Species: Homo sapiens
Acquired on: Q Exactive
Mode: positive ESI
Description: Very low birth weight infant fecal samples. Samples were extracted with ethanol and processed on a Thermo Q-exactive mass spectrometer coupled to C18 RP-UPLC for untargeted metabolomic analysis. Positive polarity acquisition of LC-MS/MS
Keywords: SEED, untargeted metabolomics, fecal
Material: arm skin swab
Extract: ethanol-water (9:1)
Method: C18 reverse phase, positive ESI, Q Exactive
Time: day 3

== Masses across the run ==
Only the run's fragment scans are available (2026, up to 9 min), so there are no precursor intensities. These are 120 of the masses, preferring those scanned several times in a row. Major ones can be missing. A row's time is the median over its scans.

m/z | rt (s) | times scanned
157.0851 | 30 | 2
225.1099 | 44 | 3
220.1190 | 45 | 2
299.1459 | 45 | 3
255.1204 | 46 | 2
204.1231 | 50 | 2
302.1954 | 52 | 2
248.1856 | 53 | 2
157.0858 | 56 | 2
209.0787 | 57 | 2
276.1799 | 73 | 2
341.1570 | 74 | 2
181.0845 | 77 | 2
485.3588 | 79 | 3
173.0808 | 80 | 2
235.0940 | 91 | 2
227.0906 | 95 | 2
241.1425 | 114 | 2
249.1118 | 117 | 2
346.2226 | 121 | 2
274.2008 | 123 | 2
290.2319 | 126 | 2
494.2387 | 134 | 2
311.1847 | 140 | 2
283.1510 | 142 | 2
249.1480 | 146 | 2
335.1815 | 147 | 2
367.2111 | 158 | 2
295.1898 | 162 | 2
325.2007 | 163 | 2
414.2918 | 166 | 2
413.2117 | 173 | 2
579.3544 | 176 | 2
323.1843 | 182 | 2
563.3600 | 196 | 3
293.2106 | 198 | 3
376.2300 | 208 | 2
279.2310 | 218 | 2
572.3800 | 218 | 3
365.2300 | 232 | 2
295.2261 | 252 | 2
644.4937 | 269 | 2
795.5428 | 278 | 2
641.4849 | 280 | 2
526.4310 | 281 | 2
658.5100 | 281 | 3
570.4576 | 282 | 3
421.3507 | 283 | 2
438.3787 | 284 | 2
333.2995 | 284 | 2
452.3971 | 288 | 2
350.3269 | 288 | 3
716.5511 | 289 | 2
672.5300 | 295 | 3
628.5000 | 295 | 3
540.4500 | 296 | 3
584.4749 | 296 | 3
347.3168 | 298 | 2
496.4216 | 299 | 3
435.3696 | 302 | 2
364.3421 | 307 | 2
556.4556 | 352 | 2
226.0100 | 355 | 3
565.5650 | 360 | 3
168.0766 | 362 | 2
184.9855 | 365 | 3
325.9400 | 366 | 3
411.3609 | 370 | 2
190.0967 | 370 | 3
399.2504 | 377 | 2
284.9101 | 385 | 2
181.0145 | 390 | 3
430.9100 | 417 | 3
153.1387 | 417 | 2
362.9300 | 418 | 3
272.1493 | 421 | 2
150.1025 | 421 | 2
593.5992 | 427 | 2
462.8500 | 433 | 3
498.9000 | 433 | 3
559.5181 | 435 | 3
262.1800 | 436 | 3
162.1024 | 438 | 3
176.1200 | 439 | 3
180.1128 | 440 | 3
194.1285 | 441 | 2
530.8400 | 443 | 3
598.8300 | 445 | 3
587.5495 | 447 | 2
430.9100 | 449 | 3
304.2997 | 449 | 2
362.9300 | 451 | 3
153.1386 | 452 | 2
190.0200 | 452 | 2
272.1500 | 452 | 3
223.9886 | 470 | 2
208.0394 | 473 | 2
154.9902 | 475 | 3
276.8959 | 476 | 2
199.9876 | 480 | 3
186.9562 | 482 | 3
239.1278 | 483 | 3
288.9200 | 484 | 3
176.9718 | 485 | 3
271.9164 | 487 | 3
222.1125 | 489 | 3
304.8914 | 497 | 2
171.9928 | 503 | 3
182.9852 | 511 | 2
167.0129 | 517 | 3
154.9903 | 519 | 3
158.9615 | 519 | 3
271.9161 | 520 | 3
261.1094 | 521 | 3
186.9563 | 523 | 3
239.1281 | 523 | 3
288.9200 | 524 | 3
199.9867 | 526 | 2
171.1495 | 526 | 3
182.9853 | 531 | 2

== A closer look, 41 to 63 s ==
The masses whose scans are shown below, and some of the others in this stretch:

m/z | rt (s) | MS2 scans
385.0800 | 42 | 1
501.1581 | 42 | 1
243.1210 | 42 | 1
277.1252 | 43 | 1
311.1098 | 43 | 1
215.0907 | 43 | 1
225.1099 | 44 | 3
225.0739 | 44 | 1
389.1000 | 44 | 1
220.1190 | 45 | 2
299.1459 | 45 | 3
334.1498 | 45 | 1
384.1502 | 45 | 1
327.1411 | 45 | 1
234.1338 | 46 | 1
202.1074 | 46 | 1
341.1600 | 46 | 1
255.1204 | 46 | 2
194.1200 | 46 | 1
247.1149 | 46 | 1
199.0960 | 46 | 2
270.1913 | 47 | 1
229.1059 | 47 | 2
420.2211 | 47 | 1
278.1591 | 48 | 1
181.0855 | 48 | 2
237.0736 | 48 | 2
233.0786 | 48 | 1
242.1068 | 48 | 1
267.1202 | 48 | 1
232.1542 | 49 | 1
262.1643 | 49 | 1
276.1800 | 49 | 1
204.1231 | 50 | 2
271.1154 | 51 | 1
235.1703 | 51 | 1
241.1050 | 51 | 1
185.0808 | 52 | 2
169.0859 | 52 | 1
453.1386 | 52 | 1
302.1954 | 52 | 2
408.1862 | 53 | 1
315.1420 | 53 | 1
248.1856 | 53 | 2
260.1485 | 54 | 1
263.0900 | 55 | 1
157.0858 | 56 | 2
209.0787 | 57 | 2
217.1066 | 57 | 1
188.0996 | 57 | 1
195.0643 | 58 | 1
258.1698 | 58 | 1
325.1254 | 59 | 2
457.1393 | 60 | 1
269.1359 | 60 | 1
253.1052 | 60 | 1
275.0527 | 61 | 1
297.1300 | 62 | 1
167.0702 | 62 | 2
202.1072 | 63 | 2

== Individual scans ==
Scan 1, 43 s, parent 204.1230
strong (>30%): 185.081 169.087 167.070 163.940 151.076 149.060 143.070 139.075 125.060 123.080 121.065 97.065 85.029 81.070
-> Composition C9H18NO4+; not identified further.
Peak assignments:
  81.070 = C6H9+
  85.029 = C4H5O2+
  97.065 = C6H9O+
  121.065 = C8H9O+
  125.060 = C7H9O2+
  139.075 = C8H11O2+
  143.070 = C7H11O3+ (loss of C2H7NO)
  151.076 = C9H11O2+ (loss of 2 H2O + NH3)
  169.087 = C9H13O3+ (loss of H2O + NH3)

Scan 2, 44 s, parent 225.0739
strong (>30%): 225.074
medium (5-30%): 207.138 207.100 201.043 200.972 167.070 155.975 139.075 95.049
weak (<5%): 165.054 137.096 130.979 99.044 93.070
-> Best ion formula, uncertain: C9H14NaO5+.
Peak assignments:
  93.070 = C7H9+
  95.049 = C6H7O+
  99.044 = C5H7O2+
  139.075 = C8H11O2+ (loss of CH3NaO3)
  165.054 = C9H9O3+
  167.070 = C9H11O3+
  225.074 = precursor

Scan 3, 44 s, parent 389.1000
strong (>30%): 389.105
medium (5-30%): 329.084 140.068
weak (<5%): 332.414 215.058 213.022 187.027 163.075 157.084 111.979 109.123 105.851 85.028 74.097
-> Small ions: 85.028 C4H5O2+, 74.097 C4H12N+.

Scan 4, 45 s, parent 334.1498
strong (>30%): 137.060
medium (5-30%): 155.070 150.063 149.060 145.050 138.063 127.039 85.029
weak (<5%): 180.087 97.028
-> Tentative: 2-Hydroxy-4-(2-hydroxyethyl)phenyl-beta-D-glucopyranoside (C14H20O8, [M+NH4]+), OCCc1ccc(OC2OC(CO)C(O)C(O)C2O)c(O)c1, or a close isomer. Compound class: Organic oxygen compounds / Organooxygen compounds.
Peak assignments:
  85.029 = C4H5O2+
  127.039 = C6H7O3+
  137.060 = C8H9O2+
  145.050 = C6H9O4+
  155.070 = C8H11O3+
  180.087 = C6H14NO5+

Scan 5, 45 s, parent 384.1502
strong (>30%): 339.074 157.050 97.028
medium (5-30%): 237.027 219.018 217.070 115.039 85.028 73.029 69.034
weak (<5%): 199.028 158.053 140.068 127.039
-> Ion C14H26NO11+, likely [M+NH4]+ of C14H22O11; structure open. Class: Organooxygen compounds.
Peak assignments:
  69.034 = C4H5O+
  73.029 = C3H5O2+
  85.028 = C4H5O2+
  97.028 = C5H5O2+
  115.039 = C5H7O3+
  127.039 = C6H7O3+
  157.050 = C7H9O4+
  217.070 = C9H13O6+

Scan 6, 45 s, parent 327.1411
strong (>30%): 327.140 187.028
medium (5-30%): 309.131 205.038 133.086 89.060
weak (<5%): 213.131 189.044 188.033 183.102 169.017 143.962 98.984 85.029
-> Best ion formula, uncertain: C14H24NaO7+. This spectrum alone may not be enough to confirm it.

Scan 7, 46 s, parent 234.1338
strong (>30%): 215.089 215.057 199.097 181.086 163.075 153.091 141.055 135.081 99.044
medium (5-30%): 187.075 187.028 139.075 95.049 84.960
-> Ion C10H20NO5+, likely [M+NH4]+ of C10H16O5; structure open.
Peak assignments:
  95.049 = C6H7O+
  99.044 = C5H7O2+
  135.081 = C9H11O+
  139.075 = C8H11O2+
  141.055 = C7H9O3+
  153.091 = C9H13O2+
  163.075 = C10H11O2+
  181.086 = C10H13O3+ (loss of 2 H2O + NH3)
  199.097 = C10H15O4+ (loss of H2O + NH3)

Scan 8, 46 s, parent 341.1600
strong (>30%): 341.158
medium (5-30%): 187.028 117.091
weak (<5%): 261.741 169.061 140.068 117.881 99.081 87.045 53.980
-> Tentative formulas, best first: C18H21N4O3+, score 0.31. Small ions: 87.045 C4H7O2+.

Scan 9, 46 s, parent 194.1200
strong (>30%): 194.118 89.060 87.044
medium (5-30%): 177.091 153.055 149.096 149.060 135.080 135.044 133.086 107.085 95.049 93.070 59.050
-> Ion C11H16NO2+, likely [M+H]+ of C11H15NO2; structure open.
Peak assignments:
  59.050 = C3H7O+
  87.044 = C4H7O2+
  93.070 = C7H9+
  95.049 = C6H7O+ (loss of C5H9NO)
  107.085 = C8H11+ (loss of C3H5NO2)
  135.044 = C8H7O2+ (loss of C3H9N)
  135.080 = C9H11O+ (loss of C2H5NO)
  149.060 = C9H9O2+ (loss of C2H7N)
  149.096 = C10H13O+ (loss of CH3NO)
  177.091 = C11H13O2+ (loss of NH3)
  194.118 = precursor

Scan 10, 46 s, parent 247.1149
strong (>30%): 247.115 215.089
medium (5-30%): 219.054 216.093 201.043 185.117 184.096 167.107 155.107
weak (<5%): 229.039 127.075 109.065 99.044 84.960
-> Best ion formula, uncertain: C9H20NaO6+. A better scan would help confirm this.
Peak assignments:
  99.044 = C5H7O2+
  109.065 = C7H9O+
  127.075 = C7H11O2+
  155.107 = C9H15O2+
  215.089 = C8H16NaO5+ (loss of CH4O)
  247.115 = precursor

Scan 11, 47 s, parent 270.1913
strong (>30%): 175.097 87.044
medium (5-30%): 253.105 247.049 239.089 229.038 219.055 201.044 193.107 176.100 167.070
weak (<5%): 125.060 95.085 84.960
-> Best ion formula, uncertain: C11H28NO6+.
Peak assignments:
  87.044 = C4H7O2+
  95.085 = C7H11+
  125.060 = C7H9O2+
  175.097 = C8H15O4+
  193.107 = C8H17O5+

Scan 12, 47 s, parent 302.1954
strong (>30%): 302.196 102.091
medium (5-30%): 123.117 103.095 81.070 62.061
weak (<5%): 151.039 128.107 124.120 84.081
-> [M+H]+ of C15H27NO5; best candidate, uncertain: CC1(C)CC(OC(=O)CCC(=O)O)CC(C)(C)N1CCO.
Structure candidates for C15H27NO5 [M+H]+, most likely first:
  CC1(C)CC(OC(=O)CCC(=O)O)CC(C)(C)N1CCO: 66%
  CC1(C)CC(O)CC(C)(C)N1CCOC(=O)CCC(=O)O: 5%
  CCON1C(C)(C)CC(OC(=O)CCC(=O)O)CC1(C)C: 4%
  CC(O)N1C(C)(C)CC(OC(=O)CCC(=O)O)CC1(C)C: 3%
  not listed: 22%
Peak assignments:
  62.061 = C2H8NO+
  81.070 = C6H9+
  102.091 = C5H12NO+
  123.117 = C9H15+
  302.196 = precursor

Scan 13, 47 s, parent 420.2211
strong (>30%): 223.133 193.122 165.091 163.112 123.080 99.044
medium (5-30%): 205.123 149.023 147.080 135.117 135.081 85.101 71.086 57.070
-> Ion C19H34NO9+, likely [M+NH4]+ of C19H30O9; structure open. A better scan would help confirm this.
Peak assignments:
  57.070 = C4H9+
  71.086 = C5H11+
  85.101 = C6H13+
  99.044 = C5H7O2+
  135.081 = C9H11O+
  135.117 = C10H15+
  147.080 = C10H11O+
  149.023 = C8H5O3+
  163.112 = C11H15O+
  165.091 = C10H13O2+
  193.122 = C12H17O2+
  205.123 = C13H17O2+
  223.133 = C13H19O3+

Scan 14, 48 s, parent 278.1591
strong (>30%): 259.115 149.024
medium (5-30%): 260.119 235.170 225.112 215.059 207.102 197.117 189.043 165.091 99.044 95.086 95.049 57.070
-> Composition C12H24NO6+; not identified further. A better scan would help confirm this.

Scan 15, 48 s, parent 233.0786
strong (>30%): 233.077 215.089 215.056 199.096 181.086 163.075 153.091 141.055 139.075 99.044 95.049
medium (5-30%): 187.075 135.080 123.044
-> Best ion formula, uncertain: C11H14NaO4+. A better scan would help confirm this.
Peak assignments:
  95.049 = C6H7O+
  99.044 = C5H7O2+
  123.044 = C7H7O2+
  135.080 = C9H11O+ (loss of C2H3NaO3)
  139.075 = C8H11O2+ (loss of C3H3NaO2)
  141.055 = C7H9O3+ (loss of C4H5NaO)
  153.091 = C9H13O2+ (loss of C2HNaO2)
  163.075 = C10H11O2+ (loss of CH3NaO2)
  181.086 = C10H13O3+ (loss of CHNaO)
  233.077 = precursor

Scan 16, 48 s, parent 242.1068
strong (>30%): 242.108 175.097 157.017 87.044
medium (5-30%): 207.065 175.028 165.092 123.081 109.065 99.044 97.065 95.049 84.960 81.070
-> Small ions: 81.070 C6H9+.

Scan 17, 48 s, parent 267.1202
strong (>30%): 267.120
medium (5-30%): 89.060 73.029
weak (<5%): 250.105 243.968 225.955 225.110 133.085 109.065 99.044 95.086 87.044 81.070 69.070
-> Best ion formula, uncertain: C12H20NaO5+.
Peak assignments:
  69.070 = C5H9+
  73.029 = C3H5O2+
  81.070 = C6H9+
  87.044 = C4H7O2+
  89.060 = C4H9O2+
  95.086 = C7H11+
  99.044 = C5H7O2+
  109.065 = C7H9O+
  133.085 = C6H13O3+
  225.110 = C10H18NaO4+ (loss of C2H2O)
  267.120 = precursor

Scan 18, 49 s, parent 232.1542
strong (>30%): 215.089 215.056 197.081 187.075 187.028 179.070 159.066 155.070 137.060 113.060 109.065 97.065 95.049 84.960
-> Best ion formula, uncertain: C11H22NO4+.

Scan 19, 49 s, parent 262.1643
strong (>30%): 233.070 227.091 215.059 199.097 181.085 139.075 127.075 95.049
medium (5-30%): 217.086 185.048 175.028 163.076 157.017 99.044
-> Ion C12H24NO5+, likely [M+H]+ of C12H23NO5; structure open. Class: Carboxylic acids and derivatives. A better scan would help confirm this.
Peak assignments:
  95.049 = C6H7O+
  99.044 = C5H7O2+
  127.075 = C7H11O2+
  139.075 = C8H11O2+
  163.076 = C10H11O2+
  181.085 = C10H13O3+
  199.097 = C10H15O4+

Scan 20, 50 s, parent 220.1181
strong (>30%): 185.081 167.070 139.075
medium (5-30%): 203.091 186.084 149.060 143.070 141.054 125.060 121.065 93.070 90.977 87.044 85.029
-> Composition C9H18NO5+; not identified further.
Peak assignments:
  85.029 = C4H5O2+
  87.044 = C4H7O2+
  93.070 = C7H9+
  121.065 = C8H9O+
  125.060 = C7H9O2+
  139.075 = C8H11O2+
  141.054 = C7H9O3+
  143.070 = C7H11O3+ (loss of C2H7NO2)
  149.060 = C9H9O2+
  167.070 = C9H11O3+ (loss of 2 H2O + NH3)
  185.081 = C9H13O4+ (loss of H2O + NH3)
  203.091 = C9H15O5+ (loss of NH3)

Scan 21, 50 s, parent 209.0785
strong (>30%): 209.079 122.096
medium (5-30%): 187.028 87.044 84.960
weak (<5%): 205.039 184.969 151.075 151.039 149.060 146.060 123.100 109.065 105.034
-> Composition C9H14NaO4+; not identified further. This ion alone may not settle the call.

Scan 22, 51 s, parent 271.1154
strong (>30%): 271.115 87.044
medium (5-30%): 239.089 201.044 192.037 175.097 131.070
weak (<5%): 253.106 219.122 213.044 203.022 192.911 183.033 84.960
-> Likely metal adduct ion.

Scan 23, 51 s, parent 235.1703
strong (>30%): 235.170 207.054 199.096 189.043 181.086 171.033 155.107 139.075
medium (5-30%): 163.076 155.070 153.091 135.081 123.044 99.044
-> Ion C15H23O2+, likely [M+H]+ of C15H22O2; structure open. Much of the strong signal is not assigned to this ion.

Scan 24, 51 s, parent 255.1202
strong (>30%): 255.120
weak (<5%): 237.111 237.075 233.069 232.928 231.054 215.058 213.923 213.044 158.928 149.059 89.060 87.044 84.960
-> Ion C11H20NaO5+, likely [M+Na]+ of C11H20O5; structure open.

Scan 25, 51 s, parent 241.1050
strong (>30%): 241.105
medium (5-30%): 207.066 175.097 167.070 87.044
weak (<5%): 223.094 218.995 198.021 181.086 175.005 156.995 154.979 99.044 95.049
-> Ion C10H18NaO5+, likely [M+Na]+ of C10H18O5; structure open. A better scan would help confirm this.
Peak assignments:
  87.044 = C4H7O2+
  95.049 = C6H7O+
  99.044 = C5H7O2+
  167.070 = C9H11O3+
  175.097 = C8H15O4+ (loss of C2H3NaO)
  181.086 = C10H13O3+
  223.094 = C10H16NaO4+ (loss of H2O)
  241.105 = precursor

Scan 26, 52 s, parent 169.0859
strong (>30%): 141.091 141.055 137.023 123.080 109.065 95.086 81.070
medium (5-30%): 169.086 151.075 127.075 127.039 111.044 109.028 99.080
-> Composition C9H13O3+; not identified further.
Peak assignments:
  81.070 = C6H9+ (loss of C3H4O3)
  95.086 = C7H11+ (loss of C2H2O3)
  99.080 = C6H11O+ (loss of C3H2O2)
  109.028 = C6H5O2+ (loss of C3H8O)
  109.065 = C7H9O+ (loss of C2H4O2)
  111.044 = C6H7O2+ (loss of C3H6O)
  127.039 = C6H7O3+ (loss of C3H6)
  127.075 = C7H11O2+ (loss of C2H2O)
  141.055 = C7H9O3+ (loss of C2H4)
  141.091 = C8H13O2+ (loss of CO)
  151.075 = C9H11O2+ (loss of H2O)
  169.086 = precursor

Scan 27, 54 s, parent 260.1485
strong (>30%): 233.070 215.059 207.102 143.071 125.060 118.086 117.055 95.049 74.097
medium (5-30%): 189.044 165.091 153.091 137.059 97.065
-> Composition C12H22NO5+; not identified further.
Peak assignments:
  95.049 = C6H7O+
  97.065 = C6H9O+
  117.055 = C5H9O3+
  125.060 = C7H9O2+
  137.059 = C8H9O2+
  143.071 = C7H11O3+
  153.091 = C9H13O2+
  165.091 = C10H13O2+
  207.102 = C12H15O3+ (loss of 2 H2O + NH3)

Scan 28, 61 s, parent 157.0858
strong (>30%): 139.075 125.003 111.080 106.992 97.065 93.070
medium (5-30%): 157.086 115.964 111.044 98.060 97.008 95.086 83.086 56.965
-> Ion C8H13O3+, likely [M+H]+ of C8H12O3; structure open.
Peak assignments:
  83.086 = C6H11+ (loss of C2H2O3)
  93.070 = C7H9+ (loss of CH2O2 + H2O)
  95.086 = C7H11+ (loss of CH2O3)
  97.065 = C6H9O+ (loss of C2H4O2)
  111.044 = C6H7O2+ (loss of C2H6O)
  111.080 = C7H11O+ (loss of CH2O2)
  139.075 = C8H11O2+ (loss of H2O)
  157.086 = precursor

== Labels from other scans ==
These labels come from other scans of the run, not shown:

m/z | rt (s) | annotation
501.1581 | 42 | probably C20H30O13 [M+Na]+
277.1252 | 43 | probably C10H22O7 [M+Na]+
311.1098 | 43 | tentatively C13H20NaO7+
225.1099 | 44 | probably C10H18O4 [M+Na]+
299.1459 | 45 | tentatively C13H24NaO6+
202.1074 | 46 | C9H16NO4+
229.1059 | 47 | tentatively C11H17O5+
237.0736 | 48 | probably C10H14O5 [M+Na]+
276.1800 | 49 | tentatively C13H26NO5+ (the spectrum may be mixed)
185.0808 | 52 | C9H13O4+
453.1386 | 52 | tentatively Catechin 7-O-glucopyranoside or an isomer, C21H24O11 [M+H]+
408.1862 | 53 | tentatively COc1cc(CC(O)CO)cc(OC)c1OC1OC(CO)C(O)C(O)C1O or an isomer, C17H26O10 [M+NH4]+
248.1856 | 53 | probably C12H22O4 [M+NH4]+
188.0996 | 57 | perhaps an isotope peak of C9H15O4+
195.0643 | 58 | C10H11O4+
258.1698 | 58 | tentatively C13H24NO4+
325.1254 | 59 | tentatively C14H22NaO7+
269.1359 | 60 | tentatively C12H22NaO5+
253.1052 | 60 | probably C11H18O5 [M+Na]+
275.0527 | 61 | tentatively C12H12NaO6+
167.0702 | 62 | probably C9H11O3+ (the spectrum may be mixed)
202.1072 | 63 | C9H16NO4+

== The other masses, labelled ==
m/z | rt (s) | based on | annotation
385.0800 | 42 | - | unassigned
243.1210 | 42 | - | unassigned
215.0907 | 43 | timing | probably [M+H]+ of the molecule that gives 237.0736 (C10H14O5)
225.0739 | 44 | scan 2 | tentatively C9H14NaO5+
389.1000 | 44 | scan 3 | unassigned
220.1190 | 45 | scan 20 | C9H18NO5+
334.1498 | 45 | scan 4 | tentatively 2-Hydroxy-4-(2-hydroxyethyl)phenyl-beta-D-glucopyranoside or an isomer, C14H20O8 [M+NH4]+
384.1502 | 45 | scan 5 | probably C14H22O11 [M+NH4]+
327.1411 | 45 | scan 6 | tentatively C14H24NaO7+
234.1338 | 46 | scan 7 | probably C10H16O5 [M+NH4]+
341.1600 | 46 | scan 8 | unassigned
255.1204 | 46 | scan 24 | probably C11H20O5 [M+Na]+
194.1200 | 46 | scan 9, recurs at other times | probably C11H15NO2 [M+H]+ (perhaps background, or a peak's tail)
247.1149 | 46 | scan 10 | tentatively C9H20NaO6+
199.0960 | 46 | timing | probably [M+H-H2O]+ of the molecule that gives 234.1338 (C10H16O5)
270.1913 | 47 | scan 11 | tentatively C11H28NO6+
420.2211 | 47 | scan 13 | probably C19H30O9 [M+NH4]+
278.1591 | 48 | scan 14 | probably C12H24NO6+
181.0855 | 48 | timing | probably [M+H-2H2O]+ of the molecule that gives 234.1338 (C10H16O5)
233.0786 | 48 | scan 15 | tentatively C11H14NaO4+
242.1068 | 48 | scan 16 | unassigned
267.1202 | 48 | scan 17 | tentatively C12H20NaO5+
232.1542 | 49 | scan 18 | tentatively C11H22NO4+
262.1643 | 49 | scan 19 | probably C12H23NO5 [M+H]+
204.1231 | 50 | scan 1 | C9H18NO4+
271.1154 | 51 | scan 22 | probably a metal adduct ion
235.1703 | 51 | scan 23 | probably C15H22O2 [M+H]+ (the spectrum may be mixed)
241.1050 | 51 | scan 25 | probably C10H18O5 [M+Na]+
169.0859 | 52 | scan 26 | C9H13O3+
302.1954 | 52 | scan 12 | tentatively CC1(C)CC(OC(=O)CCC(=O)O)CC(C)(C)N1CCO, C15H27NO5 [M+H]+, usually a lab contaminant
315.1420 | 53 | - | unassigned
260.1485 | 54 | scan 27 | C12H22NO5+
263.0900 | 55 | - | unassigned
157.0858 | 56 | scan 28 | probably C8H12O3 [M+H]+
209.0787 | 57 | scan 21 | probably C9H14NaO4+
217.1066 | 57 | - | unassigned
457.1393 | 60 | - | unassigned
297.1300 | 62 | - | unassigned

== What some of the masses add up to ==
- At 46 s, 3 masses probably come from one molecule, C10H16O5: 234.1338 [M+NH4]+, 199.0960 [M+H-H2O]+ and 181.0855 [M+H-2H2O]+.
- At 48 s, 2 masses probably come from one molecule, C10H14O5: 237.0736 [M+Na]+ and 215.0907 [M+H]+.